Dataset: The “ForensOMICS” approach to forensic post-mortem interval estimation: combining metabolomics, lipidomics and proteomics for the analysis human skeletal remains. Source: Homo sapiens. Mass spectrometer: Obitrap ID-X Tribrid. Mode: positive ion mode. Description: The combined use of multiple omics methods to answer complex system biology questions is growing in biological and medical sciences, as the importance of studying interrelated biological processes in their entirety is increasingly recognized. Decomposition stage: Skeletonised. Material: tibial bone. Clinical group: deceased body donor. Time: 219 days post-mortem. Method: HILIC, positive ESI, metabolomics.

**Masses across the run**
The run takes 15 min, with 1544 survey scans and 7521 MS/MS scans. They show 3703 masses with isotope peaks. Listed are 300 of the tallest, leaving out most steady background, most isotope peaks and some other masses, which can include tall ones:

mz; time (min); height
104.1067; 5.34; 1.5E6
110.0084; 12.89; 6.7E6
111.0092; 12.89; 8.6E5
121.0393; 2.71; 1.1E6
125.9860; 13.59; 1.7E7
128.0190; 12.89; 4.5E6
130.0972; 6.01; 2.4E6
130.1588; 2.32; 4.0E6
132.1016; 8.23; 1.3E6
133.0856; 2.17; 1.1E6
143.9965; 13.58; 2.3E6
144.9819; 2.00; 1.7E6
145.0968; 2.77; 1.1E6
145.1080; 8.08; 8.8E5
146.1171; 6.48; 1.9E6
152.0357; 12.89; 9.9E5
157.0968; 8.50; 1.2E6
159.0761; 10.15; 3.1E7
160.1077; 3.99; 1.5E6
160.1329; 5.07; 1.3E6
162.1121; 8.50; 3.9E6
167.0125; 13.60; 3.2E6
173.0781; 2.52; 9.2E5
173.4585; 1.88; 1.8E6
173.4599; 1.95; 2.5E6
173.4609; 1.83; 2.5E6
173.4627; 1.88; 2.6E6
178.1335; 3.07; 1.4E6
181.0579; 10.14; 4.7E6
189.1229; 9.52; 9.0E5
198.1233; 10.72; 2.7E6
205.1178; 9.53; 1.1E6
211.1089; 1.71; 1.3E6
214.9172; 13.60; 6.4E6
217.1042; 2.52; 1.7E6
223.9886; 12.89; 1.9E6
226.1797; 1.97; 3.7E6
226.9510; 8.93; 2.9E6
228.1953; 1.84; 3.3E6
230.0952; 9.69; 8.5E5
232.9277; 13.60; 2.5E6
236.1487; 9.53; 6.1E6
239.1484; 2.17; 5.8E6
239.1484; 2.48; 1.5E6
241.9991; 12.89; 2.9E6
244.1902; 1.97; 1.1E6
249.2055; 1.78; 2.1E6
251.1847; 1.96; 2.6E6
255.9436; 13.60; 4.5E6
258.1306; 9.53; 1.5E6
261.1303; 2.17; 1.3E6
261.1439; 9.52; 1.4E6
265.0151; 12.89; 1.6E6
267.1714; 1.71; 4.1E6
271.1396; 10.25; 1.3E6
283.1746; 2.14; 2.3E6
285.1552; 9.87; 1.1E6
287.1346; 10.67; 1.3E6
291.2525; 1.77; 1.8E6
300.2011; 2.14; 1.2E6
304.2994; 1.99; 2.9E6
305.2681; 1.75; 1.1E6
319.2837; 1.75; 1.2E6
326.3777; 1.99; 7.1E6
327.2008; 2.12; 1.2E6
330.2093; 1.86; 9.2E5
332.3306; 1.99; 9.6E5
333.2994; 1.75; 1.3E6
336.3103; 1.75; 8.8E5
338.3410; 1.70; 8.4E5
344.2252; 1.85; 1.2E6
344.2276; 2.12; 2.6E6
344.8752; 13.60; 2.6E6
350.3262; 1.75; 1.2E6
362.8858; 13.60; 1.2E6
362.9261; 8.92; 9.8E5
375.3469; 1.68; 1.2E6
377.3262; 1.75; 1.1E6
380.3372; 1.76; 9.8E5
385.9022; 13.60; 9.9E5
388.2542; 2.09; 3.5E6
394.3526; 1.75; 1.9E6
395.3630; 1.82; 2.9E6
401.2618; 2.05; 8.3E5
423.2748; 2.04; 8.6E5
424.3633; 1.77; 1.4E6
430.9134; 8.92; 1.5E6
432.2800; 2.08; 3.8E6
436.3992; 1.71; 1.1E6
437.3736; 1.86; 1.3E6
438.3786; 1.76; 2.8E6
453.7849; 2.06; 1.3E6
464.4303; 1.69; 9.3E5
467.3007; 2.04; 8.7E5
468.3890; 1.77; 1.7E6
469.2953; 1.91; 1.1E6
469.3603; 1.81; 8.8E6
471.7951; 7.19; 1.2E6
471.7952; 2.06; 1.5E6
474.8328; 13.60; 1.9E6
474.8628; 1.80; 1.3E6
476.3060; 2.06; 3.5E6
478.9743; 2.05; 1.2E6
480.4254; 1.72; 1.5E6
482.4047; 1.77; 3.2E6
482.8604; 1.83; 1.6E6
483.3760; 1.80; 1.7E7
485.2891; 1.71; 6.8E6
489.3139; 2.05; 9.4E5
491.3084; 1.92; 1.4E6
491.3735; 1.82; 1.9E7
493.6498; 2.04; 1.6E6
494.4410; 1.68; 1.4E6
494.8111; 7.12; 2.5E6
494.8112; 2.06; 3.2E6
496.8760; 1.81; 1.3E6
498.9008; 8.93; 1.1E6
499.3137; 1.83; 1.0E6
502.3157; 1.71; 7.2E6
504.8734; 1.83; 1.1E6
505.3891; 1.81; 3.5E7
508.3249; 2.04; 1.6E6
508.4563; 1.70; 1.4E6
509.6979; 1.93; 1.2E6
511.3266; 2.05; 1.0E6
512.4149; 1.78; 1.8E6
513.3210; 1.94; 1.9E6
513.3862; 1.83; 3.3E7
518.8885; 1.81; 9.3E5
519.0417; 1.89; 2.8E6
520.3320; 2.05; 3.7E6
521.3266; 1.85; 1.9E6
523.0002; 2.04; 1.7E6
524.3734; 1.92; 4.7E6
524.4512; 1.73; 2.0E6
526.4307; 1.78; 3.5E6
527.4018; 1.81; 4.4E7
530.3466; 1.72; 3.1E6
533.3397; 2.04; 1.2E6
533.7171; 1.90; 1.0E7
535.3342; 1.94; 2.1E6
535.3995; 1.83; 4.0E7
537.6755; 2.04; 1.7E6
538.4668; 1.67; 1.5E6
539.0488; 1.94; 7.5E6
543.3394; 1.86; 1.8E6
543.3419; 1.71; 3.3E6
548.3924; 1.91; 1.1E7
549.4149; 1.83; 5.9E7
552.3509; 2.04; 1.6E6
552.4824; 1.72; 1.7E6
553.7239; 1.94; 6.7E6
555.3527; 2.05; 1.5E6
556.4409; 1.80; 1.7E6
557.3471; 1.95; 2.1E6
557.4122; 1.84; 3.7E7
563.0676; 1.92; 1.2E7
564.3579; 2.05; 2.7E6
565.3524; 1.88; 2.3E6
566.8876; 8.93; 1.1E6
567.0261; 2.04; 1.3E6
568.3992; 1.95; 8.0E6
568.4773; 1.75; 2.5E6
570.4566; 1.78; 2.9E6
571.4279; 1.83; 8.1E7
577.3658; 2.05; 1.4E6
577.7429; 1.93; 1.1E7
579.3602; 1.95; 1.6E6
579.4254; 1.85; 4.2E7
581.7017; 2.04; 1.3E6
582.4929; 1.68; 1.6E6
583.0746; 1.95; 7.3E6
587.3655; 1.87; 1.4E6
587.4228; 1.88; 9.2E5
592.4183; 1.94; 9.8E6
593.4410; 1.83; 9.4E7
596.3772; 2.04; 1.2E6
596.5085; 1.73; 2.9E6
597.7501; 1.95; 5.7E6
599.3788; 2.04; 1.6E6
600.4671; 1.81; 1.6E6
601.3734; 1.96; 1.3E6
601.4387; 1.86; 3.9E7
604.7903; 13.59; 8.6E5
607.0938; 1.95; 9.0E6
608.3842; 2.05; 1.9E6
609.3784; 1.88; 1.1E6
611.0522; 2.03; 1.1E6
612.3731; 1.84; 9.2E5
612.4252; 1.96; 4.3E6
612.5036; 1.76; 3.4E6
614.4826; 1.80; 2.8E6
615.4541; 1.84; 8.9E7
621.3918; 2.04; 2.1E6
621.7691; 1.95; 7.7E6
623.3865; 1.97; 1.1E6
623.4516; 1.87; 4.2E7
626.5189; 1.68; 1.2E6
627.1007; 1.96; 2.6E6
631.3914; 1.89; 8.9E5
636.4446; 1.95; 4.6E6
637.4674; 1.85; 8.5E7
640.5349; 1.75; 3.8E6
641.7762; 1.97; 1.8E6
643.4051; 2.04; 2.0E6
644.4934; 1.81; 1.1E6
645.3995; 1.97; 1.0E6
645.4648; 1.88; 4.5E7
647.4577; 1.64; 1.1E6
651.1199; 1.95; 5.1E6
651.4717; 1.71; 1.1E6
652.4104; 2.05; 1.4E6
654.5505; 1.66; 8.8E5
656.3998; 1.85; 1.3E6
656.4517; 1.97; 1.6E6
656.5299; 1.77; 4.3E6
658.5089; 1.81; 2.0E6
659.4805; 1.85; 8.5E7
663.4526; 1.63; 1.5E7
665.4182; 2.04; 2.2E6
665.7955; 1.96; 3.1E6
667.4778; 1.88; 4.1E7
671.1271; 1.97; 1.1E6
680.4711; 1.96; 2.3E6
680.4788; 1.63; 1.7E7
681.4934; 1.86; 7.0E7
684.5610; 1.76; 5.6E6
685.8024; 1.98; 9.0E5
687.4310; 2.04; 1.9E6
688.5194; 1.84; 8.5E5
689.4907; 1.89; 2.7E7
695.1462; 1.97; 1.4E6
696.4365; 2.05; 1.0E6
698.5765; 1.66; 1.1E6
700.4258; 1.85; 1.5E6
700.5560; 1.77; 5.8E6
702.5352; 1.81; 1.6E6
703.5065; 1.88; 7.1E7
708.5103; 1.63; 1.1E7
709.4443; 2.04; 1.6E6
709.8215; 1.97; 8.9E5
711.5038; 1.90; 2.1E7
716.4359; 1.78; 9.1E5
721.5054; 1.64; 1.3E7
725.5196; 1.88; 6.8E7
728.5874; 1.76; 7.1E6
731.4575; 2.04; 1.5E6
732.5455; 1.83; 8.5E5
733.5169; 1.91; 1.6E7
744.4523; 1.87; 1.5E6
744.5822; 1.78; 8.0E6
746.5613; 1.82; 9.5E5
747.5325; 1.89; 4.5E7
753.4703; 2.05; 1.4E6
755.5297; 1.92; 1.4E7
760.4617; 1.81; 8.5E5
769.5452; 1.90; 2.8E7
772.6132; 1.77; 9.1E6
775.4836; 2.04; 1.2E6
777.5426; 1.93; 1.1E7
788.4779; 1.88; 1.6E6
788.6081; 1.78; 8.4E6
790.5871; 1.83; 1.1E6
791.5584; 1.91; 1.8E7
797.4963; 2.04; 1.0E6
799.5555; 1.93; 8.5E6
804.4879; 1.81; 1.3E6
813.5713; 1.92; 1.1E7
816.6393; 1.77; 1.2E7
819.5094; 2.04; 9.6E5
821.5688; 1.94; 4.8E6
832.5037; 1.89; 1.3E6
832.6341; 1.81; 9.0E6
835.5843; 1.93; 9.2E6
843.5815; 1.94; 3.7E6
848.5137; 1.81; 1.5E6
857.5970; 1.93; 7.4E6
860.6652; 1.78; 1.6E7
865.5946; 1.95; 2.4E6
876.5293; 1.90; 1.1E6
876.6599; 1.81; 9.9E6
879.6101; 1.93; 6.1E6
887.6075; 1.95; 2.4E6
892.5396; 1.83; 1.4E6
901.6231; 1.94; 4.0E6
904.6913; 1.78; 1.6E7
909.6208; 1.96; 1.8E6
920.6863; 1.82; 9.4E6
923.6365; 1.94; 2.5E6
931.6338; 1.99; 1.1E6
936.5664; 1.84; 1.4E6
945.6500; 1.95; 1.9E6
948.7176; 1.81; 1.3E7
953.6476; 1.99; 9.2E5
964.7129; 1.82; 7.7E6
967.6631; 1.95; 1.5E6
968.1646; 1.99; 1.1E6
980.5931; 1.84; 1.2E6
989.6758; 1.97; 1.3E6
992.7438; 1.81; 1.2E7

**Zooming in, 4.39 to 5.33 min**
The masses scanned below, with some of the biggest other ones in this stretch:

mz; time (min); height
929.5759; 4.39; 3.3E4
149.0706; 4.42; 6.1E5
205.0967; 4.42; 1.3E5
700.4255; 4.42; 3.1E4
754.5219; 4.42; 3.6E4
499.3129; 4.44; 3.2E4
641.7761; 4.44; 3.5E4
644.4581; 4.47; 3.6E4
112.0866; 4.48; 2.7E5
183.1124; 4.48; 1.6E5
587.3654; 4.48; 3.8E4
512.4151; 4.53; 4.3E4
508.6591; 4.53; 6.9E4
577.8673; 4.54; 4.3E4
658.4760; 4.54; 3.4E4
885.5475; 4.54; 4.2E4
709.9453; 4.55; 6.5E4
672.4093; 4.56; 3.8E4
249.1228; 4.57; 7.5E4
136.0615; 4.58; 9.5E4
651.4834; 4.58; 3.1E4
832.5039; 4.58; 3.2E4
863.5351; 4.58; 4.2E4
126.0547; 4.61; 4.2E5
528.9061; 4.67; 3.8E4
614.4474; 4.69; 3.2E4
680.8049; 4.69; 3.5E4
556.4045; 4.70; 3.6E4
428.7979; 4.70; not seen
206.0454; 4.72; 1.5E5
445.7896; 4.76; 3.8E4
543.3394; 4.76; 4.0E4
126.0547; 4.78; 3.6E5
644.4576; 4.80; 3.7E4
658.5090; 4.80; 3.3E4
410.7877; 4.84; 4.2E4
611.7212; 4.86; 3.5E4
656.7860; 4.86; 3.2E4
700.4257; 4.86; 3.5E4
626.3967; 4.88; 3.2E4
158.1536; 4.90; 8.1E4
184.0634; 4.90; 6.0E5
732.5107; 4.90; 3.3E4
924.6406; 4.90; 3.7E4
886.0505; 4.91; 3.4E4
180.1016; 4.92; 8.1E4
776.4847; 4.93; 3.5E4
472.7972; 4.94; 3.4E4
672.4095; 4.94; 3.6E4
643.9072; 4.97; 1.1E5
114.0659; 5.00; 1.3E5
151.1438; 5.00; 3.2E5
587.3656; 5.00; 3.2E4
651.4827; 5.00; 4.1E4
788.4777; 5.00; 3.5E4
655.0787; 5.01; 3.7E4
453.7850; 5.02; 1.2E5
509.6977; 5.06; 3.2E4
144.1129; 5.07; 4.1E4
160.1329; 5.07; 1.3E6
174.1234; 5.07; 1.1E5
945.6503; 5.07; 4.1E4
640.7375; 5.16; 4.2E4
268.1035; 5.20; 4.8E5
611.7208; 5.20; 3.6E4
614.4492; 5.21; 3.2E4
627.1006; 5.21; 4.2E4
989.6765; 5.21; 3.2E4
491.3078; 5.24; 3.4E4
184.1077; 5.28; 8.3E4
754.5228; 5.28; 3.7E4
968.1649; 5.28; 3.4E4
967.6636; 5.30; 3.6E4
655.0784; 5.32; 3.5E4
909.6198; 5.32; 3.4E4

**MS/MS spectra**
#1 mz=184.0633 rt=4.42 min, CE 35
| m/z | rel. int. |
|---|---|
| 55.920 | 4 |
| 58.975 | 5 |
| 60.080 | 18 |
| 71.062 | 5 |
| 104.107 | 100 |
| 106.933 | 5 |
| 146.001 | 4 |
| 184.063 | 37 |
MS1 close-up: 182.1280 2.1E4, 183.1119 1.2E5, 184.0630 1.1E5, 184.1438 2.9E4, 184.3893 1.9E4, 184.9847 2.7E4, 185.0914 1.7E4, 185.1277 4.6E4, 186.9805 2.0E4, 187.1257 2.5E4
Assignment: Likely choline sulfate, C[N+](C)(C)CCOS(=O)(=O)[O-] (C5H13NO4S, [M+H]+). Estimated probability 0.81.
Peak assignments: m/z 60.080 C3H10N+ protonated trimethylamine | m/z 104.107 C5H14NO+ choline | m/z 184.063 precursor
Chance of each structure for C5H13NO4S [M+H]+: choline sulfate, C[N+](C)(C)CCOS(=O)(=O)[O-] 0.81 | not listed 0.19

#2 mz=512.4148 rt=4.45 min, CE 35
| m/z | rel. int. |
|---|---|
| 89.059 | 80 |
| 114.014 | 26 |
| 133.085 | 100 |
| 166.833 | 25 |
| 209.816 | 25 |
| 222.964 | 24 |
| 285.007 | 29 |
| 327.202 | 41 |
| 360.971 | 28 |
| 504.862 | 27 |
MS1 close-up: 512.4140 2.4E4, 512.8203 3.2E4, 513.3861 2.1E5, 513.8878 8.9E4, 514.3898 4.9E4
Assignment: Ion C26H58NO8+, likely [M+NH4]+ of C26H54O8; structure open. The spectrum may be mixed.

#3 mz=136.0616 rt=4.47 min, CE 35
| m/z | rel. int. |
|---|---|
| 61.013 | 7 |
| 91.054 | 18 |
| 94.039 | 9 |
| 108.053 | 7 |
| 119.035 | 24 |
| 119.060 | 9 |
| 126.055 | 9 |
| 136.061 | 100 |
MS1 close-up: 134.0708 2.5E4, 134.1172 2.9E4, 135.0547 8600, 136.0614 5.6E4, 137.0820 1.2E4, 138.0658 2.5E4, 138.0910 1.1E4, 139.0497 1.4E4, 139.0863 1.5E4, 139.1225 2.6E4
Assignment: Ion formula C5H6N5+; adduct and structure open.

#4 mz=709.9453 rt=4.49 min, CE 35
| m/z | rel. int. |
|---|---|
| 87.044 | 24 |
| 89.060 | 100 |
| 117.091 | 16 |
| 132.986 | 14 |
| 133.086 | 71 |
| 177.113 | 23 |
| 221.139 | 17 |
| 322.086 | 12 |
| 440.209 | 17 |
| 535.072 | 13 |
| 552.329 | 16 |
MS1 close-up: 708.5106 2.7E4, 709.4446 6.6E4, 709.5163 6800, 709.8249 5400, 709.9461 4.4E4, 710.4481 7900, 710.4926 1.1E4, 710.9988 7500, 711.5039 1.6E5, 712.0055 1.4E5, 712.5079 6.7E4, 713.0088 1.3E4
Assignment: No formula scored well. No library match. The spectrum may be mixed.

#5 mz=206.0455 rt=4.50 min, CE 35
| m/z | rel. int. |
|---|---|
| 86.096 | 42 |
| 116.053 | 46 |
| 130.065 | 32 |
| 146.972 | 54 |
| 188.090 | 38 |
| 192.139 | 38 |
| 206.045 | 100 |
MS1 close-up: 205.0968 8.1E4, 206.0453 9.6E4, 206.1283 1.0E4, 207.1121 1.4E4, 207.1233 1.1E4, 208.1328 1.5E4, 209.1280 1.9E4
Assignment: Tentative composition C5H13NNaO4S+. Estimated probability 0.66.
Peak assignments: m/z 86.096 C5H12N+ | m/z 146.972 C2H4NaO4S+ loss of C3H9N | m/z 206.045 precursor
Chance of each structure for C5H13NO4S [M+Na]+: choline sulfate, C[N+](C)(C)CCOS(=O)(=O)[O-] 0.44 | not listed 0.56

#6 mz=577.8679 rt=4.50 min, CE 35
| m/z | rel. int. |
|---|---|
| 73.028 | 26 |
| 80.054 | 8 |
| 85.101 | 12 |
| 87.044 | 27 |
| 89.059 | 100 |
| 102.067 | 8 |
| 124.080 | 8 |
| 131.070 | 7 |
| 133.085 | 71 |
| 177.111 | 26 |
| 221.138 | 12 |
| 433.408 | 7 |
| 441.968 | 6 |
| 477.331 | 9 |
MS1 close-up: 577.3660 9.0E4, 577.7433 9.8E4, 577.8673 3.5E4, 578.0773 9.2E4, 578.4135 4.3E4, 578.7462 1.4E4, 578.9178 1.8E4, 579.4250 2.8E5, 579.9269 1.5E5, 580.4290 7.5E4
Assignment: No formula scored well. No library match. The spectrum may be mixed.

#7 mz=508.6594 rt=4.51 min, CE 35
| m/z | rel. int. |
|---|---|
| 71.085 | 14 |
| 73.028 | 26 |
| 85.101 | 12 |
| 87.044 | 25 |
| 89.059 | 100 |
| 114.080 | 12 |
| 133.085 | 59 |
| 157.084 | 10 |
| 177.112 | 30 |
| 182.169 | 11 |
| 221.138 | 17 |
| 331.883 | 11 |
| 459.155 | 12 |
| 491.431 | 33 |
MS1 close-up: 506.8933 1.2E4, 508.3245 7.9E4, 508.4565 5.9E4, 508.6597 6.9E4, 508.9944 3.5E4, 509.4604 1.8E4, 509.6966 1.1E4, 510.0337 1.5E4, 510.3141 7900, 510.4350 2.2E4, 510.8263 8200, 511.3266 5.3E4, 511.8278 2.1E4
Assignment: No formula scored well. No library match. The spectrum may be mixed.

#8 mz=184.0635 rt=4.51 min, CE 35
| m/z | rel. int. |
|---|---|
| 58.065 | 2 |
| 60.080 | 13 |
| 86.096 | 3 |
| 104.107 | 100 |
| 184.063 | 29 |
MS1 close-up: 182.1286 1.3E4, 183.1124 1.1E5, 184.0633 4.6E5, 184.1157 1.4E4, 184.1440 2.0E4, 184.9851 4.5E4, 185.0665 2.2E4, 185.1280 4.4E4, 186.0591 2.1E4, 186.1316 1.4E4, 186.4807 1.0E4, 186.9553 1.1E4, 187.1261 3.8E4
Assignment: Likely choline sulfate, C[N+](C)(C)CCOS(=O)(=O)[O-] (C5H13NO4S, [M+H]+). Estimated probability 0.82. Likely class: Organic sulfuric acids and derivatives.
Peak assignments: m/z 60.080 C3H10N+ protonated trimethylamine | m/z 104.107 C5H14NO+ choline | m/z 184.063 precursor
Chance of each structure for C5H13NO4S [M+H]+: choline sulfate, C[N+](C)(C)CCOS(=O)(=O)[O-] 0.82 | not listed 0.18

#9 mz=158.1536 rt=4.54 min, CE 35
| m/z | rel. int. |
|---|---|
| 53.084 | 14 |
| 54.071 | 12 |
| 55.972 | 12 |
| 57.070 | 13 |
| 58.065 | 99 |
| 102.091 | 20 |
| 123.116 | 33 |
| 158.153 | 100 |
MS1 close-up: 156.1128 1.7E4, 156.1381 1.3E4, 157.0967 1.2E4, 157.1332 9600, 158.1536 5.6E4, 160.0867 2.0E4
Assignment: Likely 2,2,6,6-Tetramethyl-4-piperidinol, CC1(C)CC(O)CC(C)(C)N1 (C9H19NO, [M+H]+). Estimated probability 0.75.
Peak assignments: m/z 57.070 C4H9+ | m/z 58.065 C3H8N+ | m/z 102.091 C5H12NO+ loss of C4H8 | m/z 123.116 C9H15+ loss of H2O + NH3 | m/z 158.153 precursor
Chance of each structure for C9H19NO [M+H]+: 2,2,6,6-Tetramethyl-4-piperidinol, CC1(C)CC(O)CC(C)(C)N1 0.75 | not listed 0.25

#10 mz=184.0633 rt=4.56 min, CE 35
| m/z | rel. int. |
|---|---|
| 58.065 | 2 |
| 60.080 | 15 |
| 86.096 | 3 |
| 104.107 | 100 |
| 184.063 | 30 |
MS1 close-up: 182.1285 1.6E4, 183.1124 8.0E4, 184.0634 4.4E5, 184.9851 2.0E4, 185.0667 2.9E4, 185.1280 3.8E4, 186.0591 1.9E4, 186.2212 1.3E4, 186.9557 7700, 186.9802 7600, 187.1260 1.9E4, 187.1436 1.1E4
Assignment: Ion formula C5H14NO4S+; adduct and structure open. Estimated probability 1.00. Likely class: Organic sulfuric acids and derivatives.
Peak assignments: m/z 60.080 C3H10N+ | m/z 104.107 C5H14NO+ loss of SO3 | m/z 184.063 precursor

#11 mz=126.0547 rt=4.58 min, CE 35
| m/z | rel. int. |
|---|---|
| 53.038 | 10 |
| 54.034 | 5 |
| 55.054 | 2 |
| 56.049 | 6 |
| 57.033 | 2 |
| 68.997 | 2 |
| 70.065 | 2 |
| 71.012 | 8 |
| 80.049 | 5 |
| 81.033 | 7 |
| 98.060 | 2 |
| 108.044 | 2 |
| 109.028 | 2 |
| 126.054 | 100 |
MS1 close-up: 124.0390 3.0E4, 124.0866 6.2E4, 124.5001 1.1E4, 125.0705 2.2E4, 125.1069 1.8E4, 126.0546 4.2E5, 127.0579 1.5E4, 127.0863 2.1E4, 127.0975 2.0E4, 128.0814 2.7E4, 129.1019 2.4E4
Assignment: Ion C6H8NO2+, likely [M+H]+ of C6H7NO2; structure open. Estimated probability 0.99.
Peak assignments: m/z 53.038 C4H5+ loss of C2H3NO2 | m/z 54.034 C3H4N+ loss of C3H4O2 | m/z 55.054 C4H7+ loss of C2HNO2 | m/z 56.049 C3H6N+ loss of C3H2O2 | m/z 57.033 C3H5O+ loss of C3H3NO | m/z 68.997 C3HO2+ loss of C3H7N | m/z 70.065 C4H8N+ loss of C2O2 | m/z 71.012 C3H3O2+ loss of C3H5N | m/z 80.049 C5H6N+ loss of CH2O2 | m/z 81.033 C5H5O+ loss of CH3NO | m/z 98.060 C5H8NO+ loss of CO | m/z 108.044 C6H6NO+ loss of H2O | m/z 109.028 C6H5O2+ loss of NH3 | m/z 126.054 precursor
Chance of each structure for C6H7NO2 [M+H]+: 2-methyl-4H-1,4-oxazepin-5-one, CC1=CNC(=O)C=CO1 0.06 | Cc1occc(=O)c1N (in silico) 0.04 | Cc1c(N)occc1=O (in silico) 0.03 | not listed 0.87

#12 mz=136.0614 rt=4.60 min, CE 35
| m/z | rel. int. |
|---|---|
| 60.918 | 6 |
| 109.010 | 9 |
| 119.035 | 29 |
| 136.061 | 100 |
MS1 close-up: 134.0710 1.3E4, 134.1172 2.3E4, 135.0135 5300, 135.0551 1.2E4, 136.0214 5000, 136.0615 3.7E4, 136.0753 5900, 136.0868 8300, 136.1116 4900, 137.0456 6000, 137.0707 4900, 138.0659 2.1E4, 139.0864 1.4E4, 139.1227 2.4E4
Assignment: Ion formula C5H6N5+; adduct and structure open. Estimated probability 1.00.
Peak assignments: m/z 119.035 C5H3N4+ loss of NH3 | m/z 136.061 precursor

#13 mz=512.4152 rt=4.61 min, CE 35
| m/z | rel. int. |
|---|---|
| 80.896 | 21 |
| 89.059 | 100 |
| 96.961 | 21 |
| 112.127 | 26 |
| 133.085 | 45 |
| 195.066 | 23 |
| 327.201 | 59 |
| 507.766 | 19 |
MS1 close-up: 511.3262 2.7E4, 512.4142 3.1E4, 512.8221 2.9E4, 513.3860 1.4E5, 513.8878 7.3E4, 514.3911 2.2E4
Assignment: Ion C26H58NO8+, likely [M+NH4]+ of C26H54O8; structure open. Estimated probability 0.90. Likely class: Organooxygen compounds.
Peak assignments: m/z 89.059 C4H9O2+ | m/z 133.085 C6H13O3+ | m/z 327.201 C14H31O8+

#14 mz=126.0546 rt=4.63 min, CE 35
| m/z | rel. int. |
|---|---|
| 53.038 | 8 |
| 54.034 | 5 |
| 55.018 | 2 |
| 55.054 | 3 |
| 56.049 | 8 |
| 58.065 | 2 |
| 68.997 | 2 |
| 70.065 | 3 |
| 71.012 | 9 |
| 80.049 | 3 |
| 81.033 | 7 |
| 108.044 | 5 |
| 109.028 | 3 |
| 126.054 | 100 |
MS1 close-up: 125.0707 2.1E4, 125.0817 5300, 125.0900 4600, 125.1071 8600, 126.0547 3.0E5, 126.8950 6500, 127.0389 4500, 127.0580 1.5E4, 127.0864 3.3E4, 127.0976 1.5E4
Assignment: Ion C6H8NO2+, likely [M+H]+ of C6H7NO2; structure open. Estimated probability 0.98.
Peak assignments: m/z 53.038 C4H5+ loss of C2H3NO2 | m/z 54.034 C3H4N+ loss of C3H4O2 | m/z 55.018 C3H3O+ loss of C3H5NO | m/z 55.054 C4H7+ loss of C2HNO2 | m/z 56.049 C3H6N+ loss of C3H2O2 | m/z 68.997 C3HO2+ loss of C3H7N | m/z 70.065 C4H8N+ loss of C2O2 | m/z 71.012 C3H3O2+ loss of C3H5N | m/z 80.049 C5H6N+ loss of CH2O2 | m/z 81.033 C5H5O+ loss of CH3NO | m/z 108.044 C6H6NO+ loss of H2O | m/z 109.028 C6H5O2+ loss of NH3 | m/z 126.054 precursor
Chance of each structure for C6H7NO2 [M+H]+: 2-methyl-4H-1,4-oxazepin-5-one, CC1=CNC(=O)C=CO1 0.06 | Cc1occc(=O)c1N (in silico) 0.04 | Cc1c(N)occc1=O (in silico) 0.03 | not listed 0.87

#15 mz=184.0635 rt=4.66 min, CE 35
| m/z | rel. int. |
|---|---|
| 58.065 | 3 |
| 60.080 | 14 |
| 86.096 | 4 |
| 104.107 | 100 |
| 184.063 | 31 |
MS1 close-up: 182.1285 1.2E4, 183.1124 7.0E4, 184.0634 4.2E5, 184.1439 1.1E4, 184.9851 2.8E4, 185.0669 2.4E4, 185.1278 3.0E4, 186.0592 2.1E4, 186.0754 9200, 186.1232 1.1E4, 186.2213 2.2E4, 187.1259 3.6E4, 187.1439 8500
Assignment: Ion formula C5H14NO4S+; adduct and structure open. Estimated probability 1.00.
Peak assignments: m/z 60.080 C3H10N+ | m/z 104.107 C5H14NO+ loss of SO3 | m/z 184.063 precursor

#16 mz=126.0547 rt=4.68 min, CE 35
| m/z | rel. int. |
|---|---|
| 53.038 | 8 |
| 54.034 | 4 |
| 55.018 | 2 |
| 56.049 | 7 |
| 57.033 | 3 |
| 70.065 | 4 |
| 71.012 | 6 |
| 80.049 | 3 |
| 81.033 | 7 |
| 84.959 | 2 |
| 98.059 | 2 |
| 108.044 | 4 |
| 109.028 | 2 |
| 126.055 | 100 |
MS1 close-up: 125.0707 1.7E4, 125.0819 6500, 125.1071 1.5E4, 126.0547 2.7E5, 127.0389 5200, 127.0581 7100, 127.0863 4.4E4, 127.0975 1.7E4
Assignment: Ion C6H8NO2+, likely [M+H]+ of C6H7NO2; structure open. Estimated probability 0.98.
Peak assignments: m/z 53.038 C4H5+ loss of C2H3NO2 | m/z 54.034 C3H4N+ loss of C3H4O2 | m/z 55.018 C3H3O+ loss of C3H5NO | m/z 56.049 C3H6N+ loss of C3H2O2 | m/z 57.033 C3H5O+ loss of C3H3NO | m/z 70.065 C4H8N+ loss of C2O2 | m/z 71.012 C3H3O2+ loss of C3H5N | m/z 80.049 C5H6N+ loss of CH2O2 | m/z 81.033 C5H5O+ loss of CH3NO | m/z 98.059 C5H8NO+ loss of CO | m/z 108.044 C6H6NO+ loss of H2O | m/z 109.028 C6H5O2+ loss of NH3 | m/z 126.055 precursor
Chance of each structure for C6H7NO2 [M+H]+: 2-methyl-4H-1,4-oxazepin-5-one, CC1=CNC(=O)C=CO1 0.06 | Cc1occc(=O)c1N (in silico) 0.04 | Cc1c(N)occc1=O (in silico) 0.03 | not listed 0.87

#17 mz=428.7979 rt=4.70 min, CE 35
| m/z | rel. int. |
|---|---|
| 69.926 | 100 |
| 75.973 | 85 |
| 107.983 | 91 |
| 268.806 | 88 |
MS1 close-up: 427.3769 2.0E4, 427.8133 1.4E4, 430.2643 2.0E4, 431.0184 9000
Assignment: Reads as inorganic or metal-containing ion. Estimated probability 0.65.

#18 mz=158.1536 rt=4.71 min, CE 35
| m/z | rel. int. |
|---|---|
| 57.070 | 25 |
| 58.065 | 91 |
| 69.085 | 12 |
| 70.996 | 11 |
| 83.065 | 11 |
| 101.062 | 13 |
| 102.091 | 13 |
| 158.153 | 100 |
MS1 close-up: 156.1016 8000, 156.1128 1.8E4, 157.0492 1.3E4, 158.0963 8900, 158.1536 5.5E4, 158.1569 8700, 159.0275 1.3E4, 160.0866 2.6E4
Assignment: Ion formula C9H20NO+; adduct and structure open. Estimated probability 0.99.
Peak assignments: m/z 57.070 C4H9+ | m/z 58.065 C3H8N+ | m/z 102.091 C5H12NO+ loss of C4H8 | m/z 158.153 precursor
Chance of each structure for C9H19NO [M+H]+: 2,2,6,6-Tetramethyl-4-piperidinol, CC1(C)CC(O)CC(C)(C)N1 0.29 | not listed 0.71

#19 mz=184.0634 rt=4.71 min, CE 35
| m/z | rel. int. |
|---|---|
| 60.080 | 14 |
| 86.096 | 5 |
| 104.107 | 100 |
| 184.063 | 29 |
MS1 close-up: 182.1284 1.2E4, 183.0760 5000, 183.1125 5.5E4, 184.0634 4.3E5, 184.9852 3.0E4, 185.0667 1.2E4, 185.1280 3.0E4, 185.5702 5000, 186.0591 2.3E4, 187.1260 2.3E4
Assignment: Ion formula C5H14NO4S+; adduct and structure open. Estimated probability 1.00.
Peak assignments: m/z 60.080 C3H10N+ | m/z 86.096 C5H12N+ loss of H2O4S | m/z 104.107 C5H14NO+ loss of SO3 | m/z 184.063 precursor

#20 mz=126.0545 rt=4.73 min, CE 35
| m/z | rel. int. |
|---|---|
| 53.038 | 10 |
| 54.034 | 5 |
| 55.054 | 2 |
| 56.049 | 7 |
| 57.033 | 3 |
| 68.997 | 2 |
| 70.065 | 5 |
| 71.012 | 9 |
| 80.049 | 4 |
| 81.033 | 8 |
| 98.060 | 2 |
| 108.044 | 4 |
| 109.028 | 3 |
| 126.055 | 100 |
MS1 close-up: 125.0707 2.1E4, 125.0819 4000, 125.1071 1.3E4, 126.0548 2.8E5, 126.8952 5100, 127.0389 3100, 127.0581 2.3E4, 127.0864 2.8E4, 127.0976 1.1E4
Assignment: Ion C6H8NO2+, likely [M+H]+ of C6H7NO2; structure open. Estimated probability 0.99.
Peak assignments: m/z 53.038 C4H5+ loss of C2H3NO2 | m/z 54.034 C3H4N+ loss of C3H4O2 | m/z 55.054 C4H7+ loss of C2HNO2 | m/z 56.049 C3H6N+ loss of C3H2O2 | m/z 57.033 C3H5O+ loss of C3H3NO | m/z 68.997 C3HO2+ loss of C3H7N | m/z 70.065 C4H8N+ loss of C2O2 | m/z 71.012 C3H3O2+ loss of C3H5N | m/z 80.049 C5H6N+ loss of CH2O2 | m/z 81.033 C5H5O+ loss of CH3NO | m/z 98.060 C5H8NO+ loss of CO | m/z 108.044 C6H6NO+ loss of H2O | m/z 109.028 C6H5O2+ loss of NH3 | m/z 126.055 precursor
Chance of each structure for C6H7NO2 [M+H]+: 2-methyl-4H-1,4-oxazepin-5-one, CC1=CNC(=O)C=CO1 0.06 | Cc1occc(=O)c1N (in silico) 0.04 | Cc1c(N)occc1=O (in silico) 0.03 | not listed 0.87

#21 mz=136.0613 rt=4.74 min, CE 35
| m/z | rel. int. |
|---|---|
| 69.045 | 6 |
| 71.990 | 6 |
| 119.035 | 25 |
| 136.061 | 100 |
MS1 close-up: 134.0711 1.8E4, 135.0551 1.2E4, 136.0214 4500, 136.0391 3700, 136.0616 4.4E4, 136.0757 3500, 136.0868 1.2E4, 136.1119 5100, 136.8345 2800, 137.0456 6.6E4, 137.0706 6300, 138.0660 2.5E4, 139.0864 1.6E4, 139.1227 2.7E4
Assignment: Ion formula C5H6N5+; adduct and structure open. Estimated probability 1.00.
Peak assignments: m/z 69.045 C3H5N2+ loss of C2HN3 | m/z 119.035 C5H3N4+ loss of NH3 | m/z 136.061 precursor

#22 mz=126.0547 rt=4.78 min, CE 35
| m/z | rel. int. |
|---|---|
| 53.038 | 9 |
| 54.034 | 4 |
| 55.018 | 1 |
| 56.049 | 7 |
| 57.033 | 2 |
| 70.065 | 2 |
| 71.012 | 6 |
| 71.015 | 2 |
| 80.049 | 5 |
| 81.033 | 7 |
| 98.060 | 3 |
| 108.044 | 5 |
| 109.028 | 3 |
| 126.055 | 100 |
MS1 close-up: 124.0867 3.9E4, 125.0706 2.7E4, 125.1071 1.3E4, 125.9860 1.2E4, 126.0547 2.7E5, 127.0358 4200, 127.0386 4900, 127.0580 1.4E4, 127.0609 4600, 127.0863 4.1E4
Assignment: Ion C6H8NO2+, likely [M+H]+ of C6H7NO2; structure open. Estimated probability 0.99.
Peak assignments: m/z 53.038 C4H5+ loss of C2H3NO2 | m/z 54.034 C3H4N+ loss of C3H4O2 | m/z 55.018 C3H3O+ loss of C3H5NO | m/z 56.049 C3H6N+ loss of C3H2O2 | m/z 57.033 C3H5O+ loss of C3H3NO | m/z 70.065 C4H8N+ loss of C2O2 | m/z 71.012 C3H3O2+ loss of C3H5N | m/z 80.049 C5H6N+ loss of CH2O2 | m/z 81.033 C5H5O+ loss of CH3NO | m/z 98.060 C5H8NO+ loss of CO | m/z 108.044 C6H6NO+ loss of H2O | m/z 109.028 C6H5O2+ loss of NH3 | m/z 126.055 precursor
Chance of each structure for C6H7NO2 [M+H]+: 2-methyl-4H-1,4-oxazepin-5-one, CC1=CNC(=O)C=CO1 0.06 | Cc1occc(=O)c1N (in silico) 0.04 | Cc1c(N)occc1=O (in silico) 0.03 | not listed 0.87

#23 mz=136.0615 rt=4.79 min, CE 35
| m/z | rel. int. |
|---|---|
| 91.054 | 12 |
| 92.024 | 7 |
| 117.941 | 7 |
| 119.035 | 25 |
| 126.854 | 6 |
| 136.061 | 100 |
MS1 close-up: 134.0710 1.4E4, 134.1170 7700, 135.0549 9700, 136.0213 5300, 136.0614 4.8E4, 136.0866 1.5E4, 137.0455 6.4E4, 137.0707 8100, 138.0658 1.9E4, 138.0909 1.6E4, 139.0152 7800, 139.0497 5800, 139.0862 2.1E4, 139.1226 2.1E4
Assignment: Ion formula C5H6N5+; adduct and structure open. Estimated probability 1.00. Likely class: Imidazopyrimidines.
Peak assignments: m/z 92.024 C4H2N3+ loss of CH4N2 | m/z 119.035 C5H3N4+ loss of NH3 | m/z 136.061 precursor

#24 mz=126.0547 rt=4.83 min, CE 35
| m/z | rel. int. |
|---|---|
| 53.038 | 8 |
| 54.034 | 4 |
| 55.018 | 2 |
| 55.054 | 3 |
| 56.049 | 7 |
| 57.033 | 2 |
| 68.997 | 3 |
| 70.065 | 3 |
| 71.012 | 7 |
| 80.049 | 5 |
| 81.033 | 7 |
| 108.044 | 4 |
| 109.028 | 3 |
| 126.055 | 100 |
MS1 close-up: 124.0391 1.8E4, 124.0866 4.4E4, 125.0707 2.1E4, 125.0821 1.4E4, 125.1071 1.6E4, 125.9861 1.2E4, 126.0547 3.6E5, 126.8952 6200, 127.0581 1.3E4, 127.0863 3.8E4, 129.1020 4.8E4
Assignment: Ion formula C6H8NO2+; adduct and structure open. Estimated probability 1.00.
Peak assignments: m/z 53.038 C4H5+ loss of C2H3NO2 | m/z 54.034 C3H4N+ loss of C3H4O2 | m/z 55.018 C3H3O+ loss of C3H5NO | m/z 55.054 C4H7+ loss of C2HNO2 | m/z 56.049 C3H6N+ loss of C3H2O2 | m/z 57.033 C3H5O+ loss of C3H3NO | m/z 68.997 C3HO2+ loss of C3H7N | m/z 70.065 C4H8N+ loss of C2O2 | m/z 71.012 C3H3O2+ loss of C3H5N | m/z 80.049 C5H6N+ loss of CH2O2 | m/z 81.033 C5H5O+ loss of CH3NO | m/z 108.044 C6H6NO+ loss of H2O | m/z 109.028 C6H5O2+ loss of NH3 | m/z 126.055 precursor

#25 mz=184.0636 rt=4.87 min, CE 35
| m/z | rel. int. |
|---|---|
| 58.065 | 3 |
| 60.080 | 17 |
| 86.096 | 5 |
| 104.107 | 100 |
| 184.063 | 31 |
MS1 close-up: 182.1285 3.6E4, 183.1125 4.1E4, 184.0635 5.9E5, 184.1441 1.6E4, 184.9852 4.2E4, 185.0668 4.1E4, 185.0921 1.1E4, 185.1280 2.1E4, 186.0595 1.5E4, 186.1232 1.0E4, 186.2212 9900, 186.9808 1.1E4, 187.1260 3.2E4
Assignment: Ion formula C5H14NO4S+; adduct and structure open. Estimated probability 1.00. Likely class: Organic sulfuric acids and derivatives.
Peak assignments: m/z 60.080 C3H10N+ | m/z 86.096 C5H12N+ loss of H2O4S | m/z 104.107 C5H14NO+ loss of SO3 | m/z 184.063 precursor

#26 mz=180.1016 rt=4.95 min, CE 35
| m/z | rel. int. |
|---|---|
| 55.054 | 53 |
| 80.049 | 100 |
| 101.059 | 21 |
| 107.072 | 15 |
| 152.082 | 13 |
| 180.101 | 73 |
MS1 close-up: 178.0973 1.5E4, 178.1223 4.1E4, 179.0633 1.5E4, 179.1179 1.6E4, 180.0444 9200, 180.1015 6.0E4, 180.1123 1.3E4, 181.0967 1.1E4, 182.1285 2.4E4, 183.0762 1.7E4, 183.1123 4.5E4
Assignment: Ion formula C10H14NO2+; adduct and structure open. Estimated probability 1.00.
Peak assignments: m/z 55.054 C4H7+ | m/z 80.049 C5H6N+ | m/z 101.059 C5H9O2+ loss of C5H5N | m/z 107.072 C7H9N+• | m/z 152.082 C9H12O2+• | m/z 180.101 precursor
Chance of each structure for C10H14NO2 [M]+: carboxybutylpyridinium, O=C(O)CCCC[n+]1ccccc1 0.21 | not listed 0.79

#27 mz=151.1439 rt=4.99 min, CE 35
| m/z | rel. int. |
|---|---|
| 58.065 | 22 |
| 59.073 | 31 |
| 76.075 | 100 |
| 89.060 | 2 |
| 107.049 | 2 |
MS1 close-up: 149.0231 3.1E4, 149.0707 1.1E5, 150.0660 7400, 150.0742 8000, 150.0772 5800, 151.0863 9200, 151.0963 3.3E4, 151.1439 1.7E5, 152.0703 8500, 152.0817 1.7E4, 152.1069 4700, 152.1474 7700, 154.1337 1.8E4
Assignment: Ion formula C6H19N2O2+; adduct and structure open. Estimated probability 1.00. Likely class: Organonitrogen compounds.
Peak assignments: m/z 58.065 C3H8N+ | m/z 76.075 C3H10NO+ loss of C3H9NO

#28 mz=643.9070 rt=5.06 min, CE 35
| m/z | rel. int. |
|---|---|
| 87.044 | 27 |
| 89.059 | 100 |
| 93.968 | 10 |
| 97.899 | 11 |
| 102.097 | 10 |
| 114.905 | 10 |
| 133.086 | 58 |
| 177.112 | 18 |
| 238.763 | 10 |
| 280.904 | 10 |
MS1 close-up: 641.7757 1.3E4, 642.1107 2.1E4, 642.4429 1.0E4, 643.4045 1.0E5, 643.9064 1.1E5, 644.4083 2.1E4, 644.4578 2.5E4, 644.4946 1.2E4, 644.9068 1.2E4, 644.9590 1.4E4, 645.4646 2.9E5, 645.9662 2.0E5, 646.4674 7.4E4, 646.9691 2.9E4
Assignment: No formula scored well. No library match. The spectrum may be mixed.

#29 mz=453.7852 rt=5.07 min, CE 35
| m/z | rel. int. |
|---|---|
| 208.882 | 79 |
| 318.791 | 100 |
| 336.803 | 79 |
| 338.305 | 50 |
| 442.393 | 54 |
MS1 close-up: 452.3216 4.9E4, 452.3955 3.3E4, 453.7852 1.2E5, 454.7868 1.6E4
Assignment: Reads as inorganic or metal-containing ion. Estimated probability 0.65.

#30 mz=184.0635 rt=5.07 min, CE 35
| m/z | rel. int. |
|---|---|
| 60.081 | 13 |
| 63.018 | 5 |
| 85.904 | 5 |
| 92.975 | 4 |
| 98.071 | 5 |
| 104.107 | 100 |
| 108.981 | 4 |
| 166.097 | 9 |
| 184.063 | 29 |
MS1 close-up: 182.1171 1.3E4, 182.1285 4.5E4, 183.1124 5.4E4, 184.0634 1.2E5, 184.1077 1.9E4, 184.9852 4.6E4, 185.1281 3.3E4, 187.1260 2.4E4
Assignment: Ion C5H14NO4S+, likely [M+H]+ of C5H13NO4S; structure open. Estimated probability 0.75. Likely class: Organic sulfuric acids and derivatives. This scan alone may not settle the call.
Peak assignments: m/z 60.081 C3H10N+ | m/z 104.107 C5H14NO+ loss of SO3 | m/z 184.063 precursor
Chance of each structure: choline sulfate, C[N+](C)(C)CCOS(=O)(=O)[O-] as [M+H]+ 0.34 | trimethyl(1-sulfooxyethyl)azanium, CC(OS(=O)(=O)O)[N+](C)(C)C as [M]+ 0.05 | not listed 0.61

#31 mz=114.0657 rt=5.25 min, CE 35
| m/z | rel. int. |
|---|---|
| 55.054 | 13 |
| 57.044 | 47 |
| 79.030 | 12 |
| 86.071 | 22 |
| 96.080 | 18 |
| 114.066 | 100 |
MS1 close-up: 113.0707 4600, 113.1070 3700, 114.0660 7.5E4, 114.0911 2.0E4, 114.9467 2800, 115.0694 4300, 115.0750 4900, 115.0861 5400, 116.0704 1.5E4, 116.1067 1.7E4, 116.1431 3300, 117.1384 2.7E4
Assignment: Ion C4H8N3O+, likely [M+H]+ of C4H7N3O; structure open. Estimated probability 0.83.
Peak assignments: m/z 57.044 C2H5N2+ loss of C2H3NO | m/z 86.071 C3H8N3+ loss of CO | m/z 114.066 precursor
Chance of each structure for C4H7N3O [M+H]+: Creatinine, CN1CC(=O)NC1=N 0.34 | 3-methyl-2,5-dihydro-1H-1,2,4-triazin-6-one, CC1=NCC(=O)NN1 0.05 | not listed 0.61

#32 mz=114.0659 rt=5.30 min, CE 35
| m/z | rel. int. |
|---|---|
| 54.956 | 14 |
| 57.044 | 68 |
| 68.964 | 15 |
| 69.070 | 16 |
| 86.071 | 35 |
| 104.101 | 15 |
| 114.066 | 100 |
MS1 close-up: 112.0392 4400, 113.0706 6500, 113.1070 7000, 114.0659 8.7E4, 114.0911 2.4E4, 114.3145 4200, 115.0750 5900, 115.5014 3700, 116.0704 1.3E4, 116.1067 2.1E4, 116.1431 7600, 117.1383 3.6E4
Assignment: Ion C4H8N3O+, likely [M+H]+ of C4H7N3O; structure open. Estimated probability 0.95.
Peak assignments: m/z 57.044 C2H5N2+ loss of C2H3NO | m/z 86.071 C3H8N3+ loss of CO | m/z 114.066 precursor
Chance of each structure for C4H7N3O [M+H]+: 5-imino-1-methylimidazolidin-2-one, CN1C(=N)CNC1=O 0.04 | 2-amino-1-methyl-4H-imidazol-5-one, CN1C(=O)CN=C1N 0.04 | 2-methyliminoimidazolidin-4-one, CN=C1NCC(=O)N1 0.03 | not listed 0.89

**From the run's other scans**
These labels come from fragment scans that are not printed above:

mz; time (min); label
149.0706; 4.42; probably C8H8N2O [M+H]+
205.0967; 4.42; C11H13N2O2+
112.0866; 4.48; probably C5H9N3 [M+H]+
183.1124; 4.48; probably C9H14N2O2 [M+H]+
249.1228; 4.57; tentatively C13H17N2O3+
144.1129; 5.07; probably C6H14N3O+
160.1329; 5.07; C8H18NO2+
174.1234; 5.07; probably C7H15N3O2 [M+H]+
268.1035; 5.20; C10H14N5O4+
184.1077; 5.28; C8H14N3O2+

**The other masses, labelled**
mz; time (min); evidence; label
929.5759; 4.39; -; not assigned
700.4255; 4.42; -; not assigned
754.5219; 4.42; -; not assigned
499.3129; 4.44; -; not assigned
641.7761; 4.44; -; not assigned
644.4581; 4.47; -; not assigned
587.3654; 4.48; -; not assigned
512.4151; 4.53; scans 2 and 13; probably C26H54O8 [M+NH4]+ (the spectrum may be mixed)
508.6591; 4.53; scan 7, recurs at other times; not assigned (perhaps background, or a peak's tail)
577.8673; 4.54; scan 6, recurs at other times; not assigned (perhaps background, or a peak's tail)
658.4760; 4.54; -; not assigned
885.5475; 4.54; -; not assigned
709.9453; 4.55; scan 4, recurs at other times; not assigned (perhaps background, or a peak's tail)
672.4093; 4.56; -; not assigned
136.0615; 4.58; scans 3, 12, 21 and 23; probably C5H6N5+
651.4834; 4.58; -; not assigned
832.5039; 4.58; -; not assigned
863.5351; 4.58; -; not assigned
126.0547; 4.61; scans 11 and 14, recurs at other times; probably C6H7NO2 [M+H]+ (perhaps background, or a peak's tail)
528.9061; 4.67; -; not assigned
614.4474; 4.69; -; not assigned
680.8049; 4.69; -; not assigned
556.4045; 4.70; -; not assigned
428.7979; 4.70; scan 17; probably an inorganic or metal-containing ion (not in the survey scan, so doubtful)
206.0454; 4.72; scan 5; tentatively C5H13NNaO4S+
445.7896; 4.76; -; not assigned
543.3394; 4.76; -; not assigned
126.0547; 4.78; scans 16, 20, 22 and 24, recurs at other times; probably C6H7NO2 [M+H]+ (perhaps background, or a peak's tail)
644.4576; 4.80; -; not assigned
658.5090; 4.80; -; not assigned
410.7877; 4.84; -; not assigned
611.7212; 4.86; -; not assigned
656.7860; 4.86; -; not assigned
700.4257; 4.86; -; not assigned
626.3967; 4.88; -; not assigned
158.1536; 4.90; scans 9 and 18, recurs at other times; likely 2,2,6,6-Tetramethyl-4-piperidinol, C9H19NO [M+H]+, usually a lab contaminant (perhaps background, or a peak's tail)
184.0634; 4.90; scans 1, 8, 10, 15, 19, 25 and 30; likely choline sulfate, C5H13NO4S [M+H]+
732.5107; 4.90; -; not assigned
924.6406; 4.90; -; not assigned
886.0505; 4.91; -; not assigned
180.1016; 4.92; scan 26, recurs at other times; C10H14NO2+ (perhaps background, or a peak's tail)
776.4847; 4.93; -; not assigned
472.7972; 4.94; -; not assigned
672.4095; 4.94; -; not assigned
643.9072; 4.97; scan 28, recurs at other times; not assigned (perhaps background, or a peak's tail)
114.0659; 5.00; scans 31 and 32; probably C4H7N3O [M+H]+
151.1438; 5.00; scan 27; C6H19N2O2+
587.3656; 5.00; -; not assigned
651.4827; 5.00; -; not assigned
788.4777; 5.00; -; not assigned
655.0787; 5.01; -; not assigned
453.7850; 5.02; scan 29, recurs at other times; probably an inorganic or metal-containing ion (perhaps background, or a peak's tail)
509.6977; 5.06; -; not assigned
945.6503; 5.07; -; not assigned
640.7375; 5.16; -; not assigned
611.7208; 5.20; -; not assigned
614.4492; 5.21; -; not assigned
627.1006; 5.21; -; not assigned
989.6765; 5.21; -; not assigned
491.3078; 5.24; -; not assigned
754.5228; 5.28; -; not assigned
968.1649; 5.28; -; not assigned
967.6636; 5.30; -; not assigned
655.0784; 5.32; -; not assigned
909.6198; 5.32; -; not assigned